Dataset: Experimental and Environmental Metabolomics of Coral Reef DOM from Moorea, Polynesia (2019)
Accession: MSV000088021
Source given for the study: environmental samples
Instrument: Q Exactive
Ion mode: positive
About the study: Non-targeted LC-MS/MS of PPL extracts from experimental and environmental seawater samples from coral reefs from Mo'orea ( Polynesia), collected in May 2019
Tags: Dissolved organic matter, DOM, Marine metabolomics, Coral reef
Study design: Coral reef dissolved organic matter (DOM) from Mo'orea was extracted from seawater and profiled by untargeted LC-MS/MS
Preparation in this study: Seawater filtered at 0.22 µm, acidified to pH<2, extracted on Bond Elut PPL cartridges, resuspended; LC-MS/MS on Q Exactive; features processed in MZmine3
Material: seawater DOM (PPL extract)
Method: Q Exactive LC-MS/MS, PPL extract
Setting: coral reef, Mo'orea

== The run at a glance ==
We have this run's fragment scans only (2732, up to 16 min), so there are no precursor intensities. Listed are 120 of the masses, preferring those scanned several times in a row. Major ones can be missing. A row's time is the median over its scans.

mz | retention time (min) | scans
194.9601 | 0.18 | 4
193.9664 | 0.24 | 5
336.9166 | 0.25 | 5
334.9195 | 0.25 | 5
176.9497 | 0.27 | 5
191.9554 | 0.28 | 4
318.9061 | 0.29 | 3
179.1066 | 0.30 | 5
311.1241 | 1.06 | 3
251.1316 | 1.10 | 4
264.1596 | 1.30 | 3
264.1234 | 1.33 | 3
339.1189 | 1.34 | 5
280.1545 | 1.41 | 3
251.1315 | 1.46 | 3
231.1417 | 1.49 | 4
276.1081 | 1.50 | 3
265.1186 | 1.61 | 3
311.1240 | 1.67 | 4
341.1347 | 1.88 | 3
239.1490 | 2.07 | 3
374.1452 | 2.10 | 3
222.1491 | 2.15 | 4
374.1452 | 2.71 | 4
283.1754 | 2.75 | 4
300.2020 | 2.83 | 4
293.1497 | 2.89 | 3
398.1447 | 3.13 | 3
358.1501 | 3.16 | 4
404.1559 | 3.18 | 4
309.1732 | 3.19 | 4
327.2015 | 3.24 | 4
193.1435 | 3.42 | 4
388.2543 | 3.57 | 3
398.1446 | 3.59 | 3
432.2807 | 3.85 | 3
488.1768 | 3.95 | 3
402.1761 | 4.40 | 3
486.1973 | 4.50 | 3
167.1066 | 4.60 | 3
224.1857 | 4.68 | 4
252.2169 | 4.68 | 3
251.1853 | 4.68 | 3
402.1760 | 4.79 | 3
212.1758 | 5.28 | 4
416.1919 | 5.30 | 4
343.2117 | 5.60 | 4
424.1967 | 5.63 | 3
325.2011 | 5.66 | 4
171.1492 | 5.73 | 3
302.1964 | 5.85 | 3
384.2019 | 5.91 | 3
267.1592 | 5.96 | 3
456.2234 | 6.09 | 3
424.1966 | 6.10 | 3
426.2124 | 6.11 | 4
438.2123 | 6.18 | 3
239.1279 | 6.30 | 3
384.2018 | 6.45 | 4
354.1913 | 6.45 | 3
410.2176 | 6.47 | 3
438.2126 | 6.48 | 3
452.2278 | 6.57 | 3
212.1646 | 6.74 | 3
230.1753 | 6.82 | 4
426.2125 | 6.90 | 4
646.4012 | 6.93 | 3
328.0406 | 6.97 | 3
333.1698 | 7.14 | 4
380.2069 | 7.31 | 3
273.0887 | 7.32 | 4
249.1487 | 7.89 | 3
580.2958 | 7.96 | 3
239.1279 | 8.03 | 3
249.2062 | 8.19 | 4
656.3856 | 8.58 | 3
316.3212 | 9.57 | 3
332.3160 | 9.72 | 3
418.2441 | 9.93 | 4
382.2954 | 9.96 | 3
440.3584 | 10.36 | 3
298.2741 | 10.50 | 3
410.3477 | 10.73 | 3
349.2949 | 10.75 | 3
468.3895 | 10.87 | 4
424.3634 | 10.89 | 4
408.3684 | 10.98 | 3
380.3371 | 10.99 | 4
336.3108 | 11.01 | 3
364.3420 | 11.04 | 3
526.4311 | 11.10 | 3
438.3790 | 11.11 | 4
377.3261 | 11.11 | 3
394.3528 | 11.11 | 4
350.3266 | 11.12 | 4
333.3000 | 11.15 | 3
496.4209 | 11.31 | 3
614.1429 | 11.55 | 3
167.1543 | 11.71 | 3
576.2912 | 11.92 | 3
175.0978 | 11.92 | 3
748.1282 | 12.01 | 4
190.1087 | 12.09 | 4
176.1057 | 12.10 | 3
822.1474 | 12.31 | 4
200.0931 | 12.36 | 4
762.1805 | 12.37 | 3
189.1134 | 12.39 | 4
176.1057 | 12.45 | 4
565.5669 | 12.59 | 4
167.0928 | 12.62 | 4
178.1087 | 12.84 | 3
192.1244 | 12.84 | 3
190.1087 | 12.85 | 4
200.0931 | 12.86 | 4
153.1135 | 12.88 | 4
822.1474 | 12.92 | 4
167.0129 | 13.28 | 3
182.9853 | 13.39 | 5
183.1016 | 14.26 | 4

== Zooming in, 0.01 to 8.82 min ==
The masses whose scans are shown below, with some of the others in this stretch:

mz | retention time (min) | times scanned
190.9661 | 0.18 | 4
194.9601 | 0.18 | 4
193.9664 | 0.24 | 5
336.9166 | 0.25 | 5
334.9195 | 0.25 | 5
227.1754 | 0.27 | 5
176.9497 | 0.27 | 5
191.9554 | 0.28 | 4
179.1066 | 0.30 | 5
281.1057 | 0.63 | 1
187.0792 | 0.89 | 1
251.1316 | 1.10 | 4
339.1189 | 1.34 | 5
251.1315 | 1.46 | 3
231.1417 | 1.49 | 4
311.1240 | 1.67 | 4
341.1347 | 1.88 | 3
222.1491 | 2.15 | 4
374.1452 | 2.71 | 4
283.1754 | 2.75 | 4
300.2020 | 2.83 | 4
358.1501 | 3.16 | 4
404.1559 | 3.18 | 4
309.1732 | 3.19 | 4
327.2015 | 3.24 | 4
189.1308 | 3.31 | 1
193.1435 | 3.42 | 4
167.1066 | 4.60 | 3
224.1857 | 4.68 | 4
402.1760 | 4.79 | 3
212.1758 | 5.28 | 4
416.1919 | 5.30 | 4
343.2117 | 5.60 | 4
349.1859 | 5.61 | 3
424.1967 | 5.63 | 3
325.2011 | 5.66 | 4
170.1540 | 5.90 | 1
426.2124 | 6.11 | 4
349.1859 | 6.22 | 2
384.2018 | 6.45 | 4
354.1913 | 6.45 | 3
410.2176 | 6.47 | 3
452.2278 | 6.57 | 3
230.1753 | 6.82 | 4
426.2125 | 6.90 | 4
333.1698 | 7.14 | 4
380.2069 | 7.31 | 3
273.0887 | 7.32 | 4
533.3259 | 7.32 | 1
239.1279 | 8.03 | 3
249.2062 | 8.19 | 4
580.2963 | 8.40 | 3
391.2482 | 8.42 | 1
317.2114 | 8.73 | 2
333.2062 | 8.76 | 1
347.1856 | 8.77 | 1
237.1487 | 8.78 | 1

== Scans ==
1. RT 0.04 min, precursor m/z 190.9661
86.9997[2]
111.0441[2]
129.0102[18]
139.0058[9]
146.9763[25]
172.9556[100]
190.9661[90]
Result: C7H5Cl2O2+; most likely C7H4Cl2O2 as [M+H]+. No structure assigned.
Fragment ions:
  m/z 146.9763 C6H5Cl2+ (loss of CO2)
  m/z 172.9556 C7H3Cl2O+ (loss of H2O)
  m/z 190.9661 precursor
Chance of each structure for C7H4Cl2O2 [M+H]+:
  2,4-Dichlorobenzoic acid, O=C(O)c1ccc(Cl)cc1Cl (30%)
  2,6-dichlorobenzoic acid, O=C(O)c1c(Cl)cccc1Cl (10%)
  2,5-dichlorobenzoic acid, O=C(O)c1cc(Cl)ccc1Cl (9%)
  3,4-dichlorobenzoic acid, O=C(O)c1ccc(Cl)c(Cl)c1 (5%)
  2,3-dichlorobenzoic acid, O=C(O)c1cccc(Cl)c1Cl (5%)
  none of these (41%)

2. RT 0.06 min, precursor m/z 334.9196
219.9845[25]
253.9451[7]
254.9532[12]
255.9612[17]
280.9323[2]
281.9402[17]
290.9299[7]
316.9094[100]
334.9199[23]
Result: C13H7Cl4O2+; most likely C13H6Cl4O2 as [M+H]+. No structure assigned. Likely class: Benzene and substituted derivatives.
Fragment ions:
  m/z 219.9845 C12H6Cl2+•
  m/z 254.9532 C12H6Cl3+ (loss of CHClO2)
  m/z 255.9612 C12H7Cl3+•
  m/z 281.9402 C13H5Cl3O+•
  m/z 290.9299 C12H7Cl4+ (loss of CO2)
  m/z 316.9094 C13H5Cl4O+ (loss of H2O)
  m/z 334.9199 precursor

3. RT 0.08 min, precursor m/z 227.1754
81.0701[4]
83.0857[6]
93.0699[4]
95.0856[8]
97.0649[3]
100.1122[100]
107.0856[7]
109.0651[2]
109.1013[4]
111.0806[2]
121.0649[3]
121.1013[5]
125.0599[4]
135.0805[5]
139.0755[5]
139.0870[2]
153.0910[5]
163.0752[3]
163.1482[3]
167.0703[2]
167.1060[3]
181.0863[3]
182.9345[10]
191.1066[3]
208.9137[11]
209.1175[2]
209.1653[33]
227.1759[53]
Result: Composition C12H23N2O2+; not identified further.
Fragment ions:
  m/z 81.0701 C6H9+
  m/z 83.0857 C6H11+
  m/z 95.0856 C7H11+
  m/z 100.1122 C6H14N+
  m/z 107.0856 C8H11+
  m/z 109.1013 C8H13+
  m/z 121.1013 C9H13+
  m/z 125.0599 C7H9O2+
  m/z 135.0805 C9H11O+
  m/z 139.0755 C8H11O2+ (loss of C4H12N2)
  m/z 153.0910 C9H13O2+ (loss of C3H10N2)
  m/z 209.1653 C12H21N2O+ (loss of H2O)
  m/z 227.1759 precursor

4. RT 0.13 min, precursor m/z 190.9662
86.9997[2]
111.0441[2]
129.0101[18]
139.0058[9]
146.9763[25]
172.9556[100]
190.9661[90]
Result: C7H5Cl2O2+; most likely C7H4Cl2O2 as [M+H]+. No structure assigned.
Fragment ions:
  m/z 146.9763 C6H5Cl2+ (loss of CO2)
  m/z 172.9556 C7H3Cl2O+ (loss of H2O)
  m/z 190.9661 precursor
Chance of each structure for C7H4Cl2O2 [M+H]+:
  2,4-Dichlorobenzoic acid, O=C(O)c1ccc(Cl)cc1Cl (30%)
  2,6-dichlorobenzoic acid, O=C(O)c1c(Cl)cccc1Cl (10%)
  2,5-dichlorobenzoic acid, O=C(O)c1cc(Cl)ccc1Cl (9%)
  3,4-dichlorobenzoic acid, O=C(O)c1ccc(Cl)c(Cl)c1 (5%)
  2,3-dichlorobenzoic acid, O=C(O)c1cccc(Cl)c1Cl (5%)
  none of these (41%)

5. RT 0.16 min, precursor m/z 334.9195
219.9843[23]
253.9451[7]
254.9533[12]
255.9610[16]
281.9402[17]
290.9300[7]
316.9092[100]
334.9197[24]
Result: C13H7Cl4O2+; most likely C13H6Cl4O2 as [M+H]+. No structure assigned.
Fragment ions:
  m/z 219.9843 C12H6Cl2+•
  m/z 254.9533 C12H6Cl3+ (loss of CHClO2)
  m/z 255.9610 C12H7Cl3+•
  m/z 281.9402 C13H5Cl3O+•
  m/z 290.9300 C12H7Cl4+ (loss of CO2)
  m/z 316.9092 C13H5Cl4O+ (loss of H2O)
  m/z 334.9197 precursor

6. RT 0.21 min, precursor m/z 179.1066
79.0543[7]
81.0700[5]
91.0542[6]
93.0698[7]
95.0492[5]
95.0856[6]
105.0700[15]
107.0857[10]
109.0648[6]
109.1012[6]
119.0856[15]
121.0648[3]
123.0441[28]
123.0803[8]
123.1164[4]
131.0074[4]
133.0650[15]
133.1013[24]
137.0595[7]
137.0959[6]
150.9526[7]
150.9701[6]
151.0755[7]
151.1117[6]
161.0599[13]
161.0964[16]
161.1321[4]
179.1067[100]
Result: C11H15O2+; most likely C11H14O2 as [M+H]+. No structure assigned.
Fragment ions:
  m/z 79.0543 C6H7+
  m/z 81.0700 C6H9+ (loss of C5H6O2)
  m/z 91.0542 C7H7+ (loss of C4H8O2)
  m/z 93.0698 C7H9+ (loss of C4H6O2)
  m/z 95.0492 C6H7O+ (loss of C5H8O)
  m/z 95.0856 C7H11+ (loss of C4H4O2)
  m/z 105.0700 C8H9+ (loss of C3H6O2)
  m/z 107.0857 C8H11+ (loss of C3H4O2)
  m/z 109.0648 C7H9O+ (loss of C4H6O)
  m/z 109.1012 C8H13+ (loss of C3H2O2)
  m/z 119.0856 C9H11+ (loss of C2H4O2)
  m/z 121.0648 C8H9O+ (loss of C3H6O)
  m/z 123.0441 C7H7O2+ (loss of C4H8)
  m/z 123.0803 C8H11O+ (loss of C3H4O)
  m/z 123.1164 C9H15+ (loss of C2O2)
  m/z 133.0650 C9H9O+ (loss of C2H6O)
  m/z 133.1013 C10H13+ (loss of CH2O2)
  m/z 137.0595 C8H9O2+ (loss of C3H6)
  m/z 137.0959 C9H13O+ (loss of C2H2O)
  m/z 151.0755 C9H11O2+ (loss of C2H4)
  m/z 151.1117 C10H15O+ (loss of CO)
  m/z 161.0964 C11H13O+ (loss of H2O)
  m/z 179.1067 precursor

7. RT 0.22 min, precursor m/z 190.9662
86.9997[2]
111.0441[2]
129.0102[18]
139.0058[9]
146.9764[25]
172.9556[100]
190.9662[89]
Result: C7H5Cl2O2+; most likely C7H4Cl2O2 as [M+H]+. No structure assigned.
Fragment ions:
  m/z 146.9764 C6H5Cl2+ (loss of CO2)
  m/z 172.9556 C7H3Cl2O+ (loss of H2O)
  m/z 190.9662 precursor
Chance of each structure for C7H4Cl2O2 [M+H]+:
  2,4-Dichlorobenzoic acid, O=C(O)c1ccc(Cl)cc1Cl (30%)
  2,6-dichlorobenzoic acid, O=C(O)c1c(Cl)cccc1Cl (10%)
  2,5-dichlorobenzoic acid, O=C(O)c1cc(Cl)ccc1Cl (9%)
  3,4-dichlorobenzoic acid, O=C(O)c1ccc(Cl)c(Cl)c1 (5%)
  2,3-dichlorobenzoic acid, O=C(O)c1cccc(Cl)c1Cl (5%)
  none of these (41%)

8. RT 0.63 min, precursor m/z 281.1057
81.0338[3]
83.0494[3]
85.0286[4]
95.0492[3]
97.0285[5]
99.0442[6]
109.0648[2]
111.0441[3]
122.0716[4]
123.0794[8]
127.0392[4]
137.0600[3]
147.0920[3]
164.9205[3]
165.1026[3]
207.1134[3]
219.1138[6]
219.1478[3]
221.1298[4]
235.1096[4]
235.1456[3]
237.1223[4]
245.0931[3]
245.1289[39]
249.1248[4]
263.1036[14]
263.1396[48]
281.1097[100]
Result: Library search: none. No confident formula. Precursor loses HCl to 245.1289. By mass alone: 165.1026 C9H13N2O+, 147.0920 C9H11N2+, 137.0600 C8H9O2+, 122.0716 C6H8N3+, 111.0441 C6H7O2+, 99.0442 C5H7O2+, 97.0285 C5H5O2+, 95.0492 C6H7O+, 85.0286 C4H5O2+, 83.0494 C5H7O+, 81.0338 C5H5O+.

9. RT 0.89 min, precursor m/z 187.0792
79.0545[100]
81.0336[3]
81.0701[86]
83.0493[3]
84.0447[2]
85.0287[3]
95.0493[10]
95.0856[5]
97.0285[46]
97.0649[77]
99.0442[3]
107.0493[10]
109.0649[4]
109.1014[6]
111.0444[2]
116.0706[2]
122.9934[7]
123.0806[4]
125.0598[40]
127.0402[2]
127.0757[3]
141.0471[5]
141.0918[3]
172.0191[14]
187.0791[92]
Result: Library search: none. Ranked ion formulas (unconfirmed): C9H15O2S+, score 0.36. By mass alone: 125.0598 C7H9O2+, 109.1014 C8H13+, 97.0649 C6H9O+, 97.0285 C5H5O2+, 95.0493 C6H7O+, 81.0701 C6H9+, 79.0545 C6H7+.

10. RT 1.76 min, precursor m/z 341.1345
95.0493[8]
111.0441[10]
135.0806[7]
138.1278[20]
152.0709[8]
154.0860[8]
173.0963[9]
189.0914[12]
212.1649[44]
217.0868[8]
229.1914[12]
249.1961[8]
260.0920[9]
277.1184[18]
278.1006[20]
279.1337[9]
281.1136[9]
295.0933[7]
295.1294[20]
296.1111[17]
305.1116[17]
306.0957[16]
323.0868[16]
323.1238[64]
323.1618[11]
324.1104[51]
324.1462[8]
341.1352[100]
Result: Composition C15H21N2O7+; not identified further. Likely class: Carboxylic acids and derivatives.
Fragment ions:
  m/z 95.0493 C6H7O+
  m/z 111.0441 C6H7O2+
  m/z 135.0806 C9H11O+
  m/z 138.1278 C9H16N+
  m/z 152.0709 C8H10NO2+
  m/z 154.0860 C8H12NO2+
  m/z 173.0963 C12H13O+
  m/z 189.0914 C12H13O2+
  m/z 217.0868 C13H13O3+
  m/z 260.0920 C14H14NO4+
  m/z 277.1184 C14H17N2O4+ (loss of CH2O2 + H2O)
  m/z 279.1337 C14H19N2O4+ (loss of CH2O3)
  m/z 281.1136 C13H17N2O5+ (loss of C2H4O2)
  m/z 295.0933 C13H15N2O6+ (loss of C2H6O)
  m/z 295.1294 C14H19N2O5+ (loss of CH2O2)
  m/z 323.1238 C15H19N2O6+ (loss of H2O)
  m/z 341.1352 precursor

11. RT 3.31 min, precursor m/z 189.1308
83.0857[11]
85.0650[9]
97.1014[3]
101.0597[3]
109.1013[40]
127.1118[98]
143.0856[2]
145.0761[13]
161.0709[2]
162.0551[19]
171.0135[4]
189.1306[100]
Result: Composition C10H21OS+; not identified further.
Fragment ions:
  m/z 83.0857 C6H11+
  m/z 85.0650 C5H9O+
  m/z 109.1013 C8H13+
  m/z 127.1118 C8H15O+ (loss of C2H6S)
  m/z 189.1306 precursor
Chance of each structure for C10H21OS [M]+:
  CC(=O)CCCCCC[S+](C)C (in silico) (11%)
  none of these (89%)

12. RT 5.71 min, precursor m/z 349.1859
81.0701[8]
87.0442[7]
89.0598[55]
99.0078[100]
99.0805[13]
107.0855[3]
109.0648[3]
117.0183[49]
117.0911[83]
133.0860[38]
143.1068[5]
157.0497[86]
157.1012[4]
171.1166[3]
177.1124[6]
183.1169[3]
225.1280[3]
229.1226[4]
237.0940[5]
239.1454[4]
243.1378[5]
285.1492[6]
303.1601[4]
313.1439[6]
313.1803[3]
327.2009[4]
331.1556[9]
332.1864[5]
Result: C16H29O8+; most likely C16H28O8 as [M+H]+. No structure assigned.
Fragment ions:
  m/z 81.0701 C6H9+
  m/z 87.0442 C4H7O2+
  m/z 89.0598 C4H9O2+
  m/z 99.0078 C4H3O3+
  m/z 99.0805 C6H11O+
  m/z 117.0183 C4H5O4+
  m/z 117.0911 C6H13O2+
  m/z 133.0860 C6H13O3+
  m/z 143.1068 C8H15O2+
  m/z 157.0497 C7H9O4+
  m/z 177.1124 C8H17O4+

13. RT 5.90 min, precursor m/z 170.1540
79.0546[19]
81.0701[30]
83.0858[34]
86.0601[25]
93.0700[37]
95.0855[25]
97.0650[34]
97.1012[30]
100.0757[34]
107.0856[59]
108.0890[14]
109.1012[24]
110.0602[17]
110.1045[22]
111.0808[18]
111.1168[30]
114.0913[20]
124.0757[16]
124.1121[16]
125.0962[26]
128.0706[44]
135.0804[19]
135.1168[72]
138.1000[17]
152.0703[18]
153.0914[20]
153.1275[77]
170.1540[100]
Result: Composition C10H20NO+; not identified further.
Fragment ions:
  m/z 79.0546 C6H7+
  m/z 81.0701 C6H9+ (loss of C4H11NO)
  m/z 83.0858 C6H11+ (loss of C4H9NO)
  m/z 86.0601 C4H8NO+ (loss of C6H12)
  m/z 93.0700 C7H9+
  m/z 95.0855 C7H11+ (loss of C3H9NO)
  m/z 97.0650 C6H9O+ (loss of C4H11N)
  m/z 97.1012 C7H13+ (loss of C3H7NO)
  m/z 100.0757 C5H10NO+ (loss of C5H10)
  m/z 107.0856 C8H11+
  m/z 109.1012 C8H13+ (loss of C2H7NO)
  m/z 111.0808 C7H11O+ (loss of C3H9N)
  m/z 111.1168 C8H15+ (loss of C2H5NO)
  m/z 114.0913 C6H12NO+ (loss of C4H8)
  m/z 124.1121 C8H14N+ (loss of C2H6O)
  m/z 125.0962 C8H13O+ (loss of C2H7N)
  m/z 135.1168 C10H15+ (loss of H2O + NH3)
  m/z 153.1275 C10H17O+ (loss of NH3)
  m/z 170.1540 precursor

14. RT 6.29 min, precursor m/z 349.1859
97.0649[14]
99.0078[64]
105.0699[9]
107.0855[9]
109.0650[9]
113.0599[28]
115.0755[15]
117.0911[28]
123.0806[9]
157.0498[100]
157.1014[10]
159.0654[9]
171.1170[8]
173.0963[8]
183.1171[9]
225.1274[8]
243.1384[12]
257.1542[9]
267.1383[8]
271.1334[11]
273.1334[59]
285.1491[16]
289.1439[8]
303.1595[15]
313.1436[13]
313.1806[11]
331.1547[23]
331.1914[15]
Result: C16H29O8+; most likely C16H28O8 as [M+H]+. No structure assigned. Likely class: Fatty Acyls.
Fragment ions:
  m/z 97.0649 C6H9O+
  m/z 99.0078 C4H3O3+
  m/z 105.0699 C8H9+
  m/z 107.0855 C8H11+
  m/z 109.0650 C7H9O+
  m/z 113.0599 C6H9O2+
  m/z 115.0755 C6H11O2+
  m/z 117.0911 C6H13O2+
  m/z 123.0806 C8H11O+
  m/z 157.0498 C7H9O4+
  m/z 157.1014 C12H13+
  m/z 159.0654 C7H11O4+
  m/z 171.1170 C13H15+
  m/z 173.0963 C12H13O+
  m/z 183.1171 C14H15+
  m/z 273.1334 C13H21O6+ (loss of C3H8O2)

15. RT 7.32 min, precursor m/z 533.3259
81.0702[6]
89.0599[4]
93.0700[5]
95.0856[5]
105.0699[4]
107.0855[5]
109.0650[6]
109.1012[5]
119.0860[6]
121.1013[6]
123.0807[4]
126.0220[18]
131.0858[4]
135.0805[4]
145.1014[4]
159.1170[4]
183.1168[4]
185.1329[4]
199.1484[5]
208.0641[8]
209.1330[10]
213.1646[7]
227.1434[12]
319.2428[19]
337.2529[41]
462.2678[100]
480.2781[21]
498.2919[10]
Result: Formula C26H45NO7S, ion [M+NH4]+. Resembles Taurocholic acid (CC(CCC(=O)NCCS(=O)(=O)O)C1CCC2C3C(O)CC4CC(O)CCC4(C)C3CC(O)C12C) but not peak for peak; possibly an isomer.
Fragment ions:
  m/z 81.0702 C6H9+
  m/z 95.0856 C7H11+
  m/z 105.0699 C8H9+
  m/z 107.0855 C8H11+
  m/z 109.1012 C8H13+
  m/z 119.0860 C9H11+
  m/z 126.0220 C2H8NO3S+
  m/z 145.1014 C11H13+
  m/z 159.1170 C12H15+
  m/z 185.1329 C14H17+
  m/z 199.1484 C15H19+
  m/z 208.0641 C7H14NO4S+
  m/z 209.1330 C16H17+
  m/z 213.1646 C16H21+
  m/z 227.1434 C16H19O+
  m/z 319.2428 C24H31+
  m/z 462.2678 C26H40NO4S+
  m/z 480.2781 C26H42NO5S+ (loss of 2 H2O + NH3)

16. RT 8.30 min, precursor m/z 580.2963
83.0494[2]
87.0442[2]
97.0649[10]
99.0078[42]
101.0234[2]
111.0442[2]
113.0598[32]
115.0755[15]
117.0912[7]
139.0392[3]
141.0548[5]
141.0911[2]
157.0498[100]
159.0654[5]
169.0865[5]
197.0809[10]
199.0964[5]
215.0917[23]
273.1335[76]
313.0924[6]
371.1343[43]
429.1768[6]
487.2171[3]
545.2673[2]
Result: Tentative composition C26H46NO13+. A better scan would help confirm this.
Fragment ions:
  m/z 97.0649 C6H9O+
  m/z 99.0078 C4H3O3+
  m/z 113.0598 C6H9O2+
  m/z 115.0755 C6H11O2+
  m/z 117.0912 C6H13O2+
  m/z 141.0548 C7H9O3+
  m/z 157.0498 C7H9O4+
  m/z 159.0654 C7H11O4+
  m/z 169.0865 C9H13O3+
  m/z 197.0809 C10H13O4+
  m/z 199.0964 C10H15O4+
  m/z 215.0917 C10H15O5+
  m/z 273.1335 C13H21O6+
  m/z 313.0924 C14H17O8+

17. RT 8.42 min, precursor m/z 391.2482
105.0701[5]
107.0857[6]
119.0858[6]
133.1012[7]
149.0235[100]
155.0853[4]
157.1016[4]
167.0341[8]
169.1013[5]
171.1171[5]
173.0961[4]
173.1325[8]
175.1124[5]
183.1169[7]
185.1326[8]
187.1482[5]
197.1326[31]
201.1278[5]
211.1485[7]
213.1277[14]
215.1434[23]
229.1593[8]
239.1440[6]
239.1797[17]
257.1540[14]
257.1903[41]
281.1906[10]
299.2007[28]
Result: Tentative composition C23H35O5+.
Fragment ions:
  m/z 105.0701 C8H9+
  m/z 107.0857 C8H11+
  m/z 119.0858 C9H11+
  m/z 133.1012 C10H13+
  m/z 149.0235 C8H5O3+
  m/z 155.0853 C12H11+
  m/z 157.1016 C12H13+
  m/z 167.0341 C8H7O4+
  m/z 169.1013 C13H13+
  m/z 171.1171 C13H15+
  m/z 173.0961 C12H13O+
  m/z 173.1325 C13H17+
  m/z 175.1124 C12H15O+
  m/z 183.1169 C14H15+
  m/z 185.1326 C14H17+
  m/z 187.1482 C14H19+
  m/z 197.1326 C15H17+
  m/z 201.1278 C14H17O+
  m/z 211.1485 C16H19+
  m/z 213.1277 C15H17O+
  m/z 215.1434 C15H19O+
  m/z 229.1593 C16H21O+
  m/z 239.1797 C18H23+
  m/z 257.1540 C17H21O2+
  m/z 257.1903 C18H25O+
  m/z 281.1906 C20H25O+
  m/z 299.2007 C20H27O2+ (loss of C3H8O3)
Chance of each structure:
  Asebotoxin I, CCC(=O)OC1C2CCC3C(C)(O)C4CC(O)C(C)(C)C4(O)C(O)CC13CC2(C)O as [M+H-2H2O]+ (13%)
  C=C1CCC2C(C=C(C)C(=O)C3(O)CC(C)C(O)C3C1OC(=O)CC)C2(C)C as [M+H]+ (5%)
  none of these (82%)

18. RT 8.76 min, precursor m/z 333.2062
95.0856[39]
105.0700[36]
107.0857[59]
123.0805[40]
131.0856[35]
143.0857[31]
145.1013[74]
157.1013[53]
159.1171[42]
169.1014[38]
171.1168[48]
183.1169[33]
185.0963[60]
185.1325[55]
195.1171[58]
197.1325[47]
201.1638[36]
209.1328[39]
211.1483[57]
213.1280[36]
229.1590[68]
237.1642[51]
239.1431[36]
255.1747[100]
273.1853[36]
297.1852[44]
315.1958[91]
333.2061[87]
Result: Composition C20H29O4+; not identified further.
Fragment ions:
  m/z 95.0856 C7H11+
  m/z 105.0700 C8H9+
  m/z 107.0857 C8H11+
  m/z 123.0805 C8H11O+
  m/z 131.0856 C10H11+
  m/z 143.0857 C11H11+
  m/z 145.1013 C11H13+
  m/z 157.1013 C12H13+
  m/z 159.1171 C12H15+
  m/z 169.1014 C13H13+
  m/z 171.1168 C13H15+
  m/z 183.1169 C14H15+
  m/z 185.0963 C13H13O+
  m/z 185.1325 C14H17+
  m/z 197.1325 C15H17+
  m/z 201.1638 C15H21+
  m/z 211.1483 C16H19+
  m/z 213.1280 C15H17O+
  m/z 229.1590 C16H21O+
  m/z 237.1642 C18H21+
  m/z 239.1431 C17H19O+
  m/z 255.1747 C18H23O+ (loss of C2H6O3)
  m/z 273.1853 C18H25O2+ (loss of C2H4O2)
  m/z 297.1852 C20H25O2+ (loss of 2 H2O)
  m/z 315.1958 C20H27O3+ (loss of H2O)
  m/z 333.2061 precursor

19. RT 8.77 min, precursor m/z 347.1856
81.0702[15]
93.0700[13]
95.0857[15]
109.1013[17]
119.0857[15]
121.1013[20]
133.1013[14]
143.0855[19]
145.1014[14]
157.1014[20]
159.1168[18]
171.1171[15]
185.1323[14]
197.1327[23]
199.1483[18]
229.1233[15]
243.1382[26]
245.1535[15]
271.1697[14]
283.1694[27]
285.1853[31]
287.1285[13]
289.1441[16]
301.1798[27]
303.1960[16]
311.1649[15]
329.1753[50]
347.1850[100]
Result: Composition C20H27O5+; not identified further.
Fragment ions:
  m/z 81.0702 C6H9+
  m/z 93.0700 C7H9+
  m/z 95.0857 C7H11+
  m/z 109.1013 C8H13+
  m/z 119.0857 C9H11+
  m/z 121.1013 C9H13+
  m/z 133.1013 C10H13+
  m/z 143.0855 C11H11+
  m/z 145.1014 C11H13+
  m/z 157.1014 C12H13+
  m/z 159.1168 C12H15+
  m/z 171.1171 C13H15+
  m/z 185.1323 C14H17+
  m/z 197.1327 C15H17+
  m/z 199.1483 C15H19+
  m/z 229.1233 C15H17O2+
  m/z 243.1382 C16H19O2+
  m/z 245.1535 C16H21O2+
  m/z 271.1697 C18H23O2+ (loss of C2H4O3)
  m/z 283.1694 C19H23O2+ (loss of CH2O2 + H2O)
  m/z 285.1853 C19H25O2+ (loss of CH2O3)
  m/z 287.1285 C17H19O4+ (loss of C3H8O)
  m/z 289.1441 C17H21O4+ (loss of C3H6O)
  m/z 301.1798 C19H25O3+ (loss of CH2O2)
  m/z 303.1960 C19H27O3+ (loss of CO2)
  m/z 311.1649 C20H23O3+ (loss of 2 H2O)
  m/z 329.1753 C20H25O4+ (loss of H2O)
  m/z 347.1850 precursor

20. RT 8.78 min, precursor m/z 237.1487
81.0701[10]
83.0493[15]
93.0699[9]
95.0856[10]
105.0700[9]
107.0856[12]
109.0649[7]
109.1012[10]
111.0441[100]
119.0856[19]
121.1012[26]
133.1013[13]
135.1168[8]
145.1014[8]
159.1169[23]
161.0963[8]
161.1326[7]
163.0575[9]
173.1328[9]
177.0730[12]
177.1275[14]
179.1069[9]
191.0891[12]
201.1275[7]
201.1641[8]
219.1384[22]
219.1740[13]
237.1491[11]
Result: Composition C14H21O3+; not identified further.
Fragment ions:
  m/z 81.0701 C6H9+
  m/z 83.0493 C5H7O+
  m/z 93.0699 C7H9+
  m/z 95.0856 C7H11+
  m/z 105.0700 C8H9+
  m/z 107.0856 C8H11+
  m/z 109.0649 C7H9O+
  m/z 109.1012 C8H13+
  m/z 111.0441 C6H7O2+
  m/z 119.0856 C9H11+
  m/z 121.1012 C9H13+
  m/z 133.1013 C10H13+
  m/z 135.1168 C10H15+
  m/z 145.1014 C11H13+ (loss of C3H8O3)
  m/z 159.1169 C12H15+ (loss of C2H6O3)
  m/z 161.0963 C11H13O+ (loss of C3H8O2)
  m/z 161.1326 C12H17+ (loss of C2H4O3)
  m/z 173.1328 C13H17+ (loss of CH2O2 + H2O)
  m/z 177.1275 C12H17O+ (loss of C2H4O2)
  m/z 179.1069 C11H15O2+ (loss of C3H6O)
  m/z 201.1275 C14H17O+ (loss of 2 H2O)
  m/z 219.1384 C14H19O2+ (loss of H2O)
  m/z 237.1491 precursor

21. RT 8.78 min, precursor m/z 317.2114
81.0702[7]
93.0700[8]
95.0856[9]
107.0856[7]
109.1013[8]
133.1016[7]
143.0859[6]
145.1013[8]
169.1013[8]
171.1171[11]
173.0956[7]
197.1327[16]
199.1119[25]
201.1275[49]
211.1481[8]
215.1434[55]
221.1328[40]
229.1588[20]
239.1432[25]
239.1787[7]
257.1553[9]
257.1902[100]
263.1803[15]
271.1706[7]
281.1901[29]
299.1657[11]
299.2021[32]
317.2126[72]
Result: Composition C20H29O3+; not identified further.
Fragment ions:
  m/z 81.0702 C6H9+
  m/z 93.0700 C7H9+
  m/z 95.0856 C7H11+
  m/z 107.0856 C8H11+
  m/z 109.1013 C8H13+
  m/z 133.1016 C10H13+
  m/z 143.0859 C11H11+
  m/z 145.1013 C11H13+
  m/z 169.1013 C13H13+
  m/z 171.1171 C13H15+
  m/z 173.0956 C12H13O+
  m/z 197.1327 C15H17+
  m/z 199.1119 C14H15O+
  m/z 201.1275 C14H17O+
  m/z 211.1481 C16H19+
  m/z 215.1434 C15H19O+
  m/z 221.1328 C17H17+
  m/z 229.1588 C16H21O+ (loss of C4H8O2)
  m/z 239.1432 C17H19O+
  m/z 239.1787 C18H23+ (loss of C2H6O3)
  m/z 257.1902 C18H25O+ (loss of C2H4O2)
  m/z 263.1803 C20H23+ (loss of 3 H2O)
  m/z 281.1901 C20H25O+ (loss of 2 H2O)
  m/z 317.2126 precursor

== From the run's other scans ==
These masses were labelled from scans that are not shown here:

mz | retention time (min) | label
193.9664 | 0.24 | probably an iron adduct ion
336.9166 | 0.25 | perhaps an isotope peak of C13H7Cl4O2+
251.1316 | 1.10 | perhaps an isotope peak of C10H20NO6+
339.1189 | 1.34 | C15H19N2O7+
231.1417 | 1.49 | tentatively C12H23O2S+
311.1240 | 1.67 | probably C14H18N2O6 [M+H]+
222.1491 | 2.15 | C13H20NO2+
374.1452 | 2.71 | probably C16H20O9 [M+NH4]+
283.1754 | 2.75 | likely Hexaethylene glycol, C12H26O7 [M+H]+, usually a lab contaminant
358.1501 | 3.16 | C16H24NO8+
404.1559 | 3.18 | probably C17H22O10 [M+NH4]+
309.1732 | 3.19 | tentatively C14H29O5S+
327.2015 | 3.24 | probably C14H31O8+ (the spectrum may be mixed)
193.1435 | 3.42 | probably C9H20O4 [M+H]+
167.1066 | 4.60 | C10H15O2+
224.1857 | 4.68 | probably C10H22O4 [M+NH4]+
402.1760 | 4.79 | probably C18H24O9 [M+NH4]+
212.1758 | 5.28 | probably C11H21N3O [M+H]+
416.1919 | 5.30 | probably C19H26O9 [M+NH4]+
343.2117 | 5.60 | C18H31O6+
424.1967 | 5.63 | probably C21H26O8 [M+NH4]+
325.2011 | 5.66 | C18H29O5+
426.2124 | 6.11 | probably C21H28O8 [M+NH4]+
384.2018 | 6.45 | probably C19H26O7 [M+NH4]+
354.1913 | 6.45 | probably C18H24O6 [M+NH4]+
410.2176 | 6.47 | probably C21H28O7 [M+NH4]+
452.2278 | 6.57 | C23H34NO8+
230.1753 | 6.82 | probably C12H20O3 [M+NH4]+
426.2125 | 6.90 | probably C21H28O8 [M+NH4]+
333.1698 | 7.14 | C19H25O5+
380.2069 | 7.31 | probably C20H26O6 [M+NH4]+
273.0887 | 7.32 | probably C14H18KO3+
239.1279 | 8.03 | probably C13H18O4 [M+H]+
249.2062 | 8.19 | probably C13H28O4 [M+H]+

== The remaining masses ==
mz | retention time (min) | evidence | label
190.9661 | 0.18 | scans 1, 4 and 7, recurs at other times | probably C7H4Cl2O2 [M+H]+ (perhaps background, or a peak's tail)
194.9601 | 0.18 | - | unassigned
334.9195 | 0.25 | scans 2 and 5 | probably C13H6Cl4O2 [M+H]+
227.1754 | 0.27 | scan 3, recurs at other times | C12H23N2O2+ (perhaps background, or a peak's tail)
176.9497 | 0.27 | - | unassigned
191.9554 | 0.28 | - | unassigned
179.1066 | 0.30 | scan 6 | probably C11H14O2 [M+H]+
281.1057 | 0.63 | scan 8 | unassigned
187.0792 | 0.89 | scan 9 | unassigned
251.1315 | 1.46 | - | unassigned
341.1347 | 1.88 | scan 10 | C15H21N2O7+
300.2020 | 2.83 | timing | probably [M+NH4]+ of the molecule that gives 283.1754 (likely Hexaethylene glycol), usually a lab contaminant
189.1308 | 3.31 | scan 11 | C10H21OS+
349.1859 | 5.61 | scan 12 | probably C16H28O8 [M+H]+
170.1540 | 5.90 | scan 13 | C10H20NO+
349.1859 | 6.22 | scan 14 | probably C16H28O8 [M+H]+
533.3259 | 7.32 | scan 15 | tentatively Taurocholic acid or an isomer, C26H45NO7S [M+NH4]+
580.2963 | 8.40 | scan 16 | tentatively C26H46NO13+
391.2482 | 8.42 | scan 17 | tentatively C23H35O5+
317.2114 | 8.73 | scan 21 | C20H29O3+
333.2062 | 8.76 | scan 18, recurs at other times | C20H29O4+ (perhaps background, or a peak's tail)
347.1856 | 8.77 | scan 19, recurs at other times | C20H27O5+ (perhaps background, or a peak's tail)
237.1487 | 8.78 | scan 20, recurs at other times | C14H21O3+ (perhaps background, or a peak's tail)

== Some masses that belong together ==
- At 2.75 min, 2 masses probably come from one molecule, likely Hexaethylene glycol (C12H26O7), usually a lab contaminant: 283.1754 [M+H]+ and 300.2020 [M+NH4]+.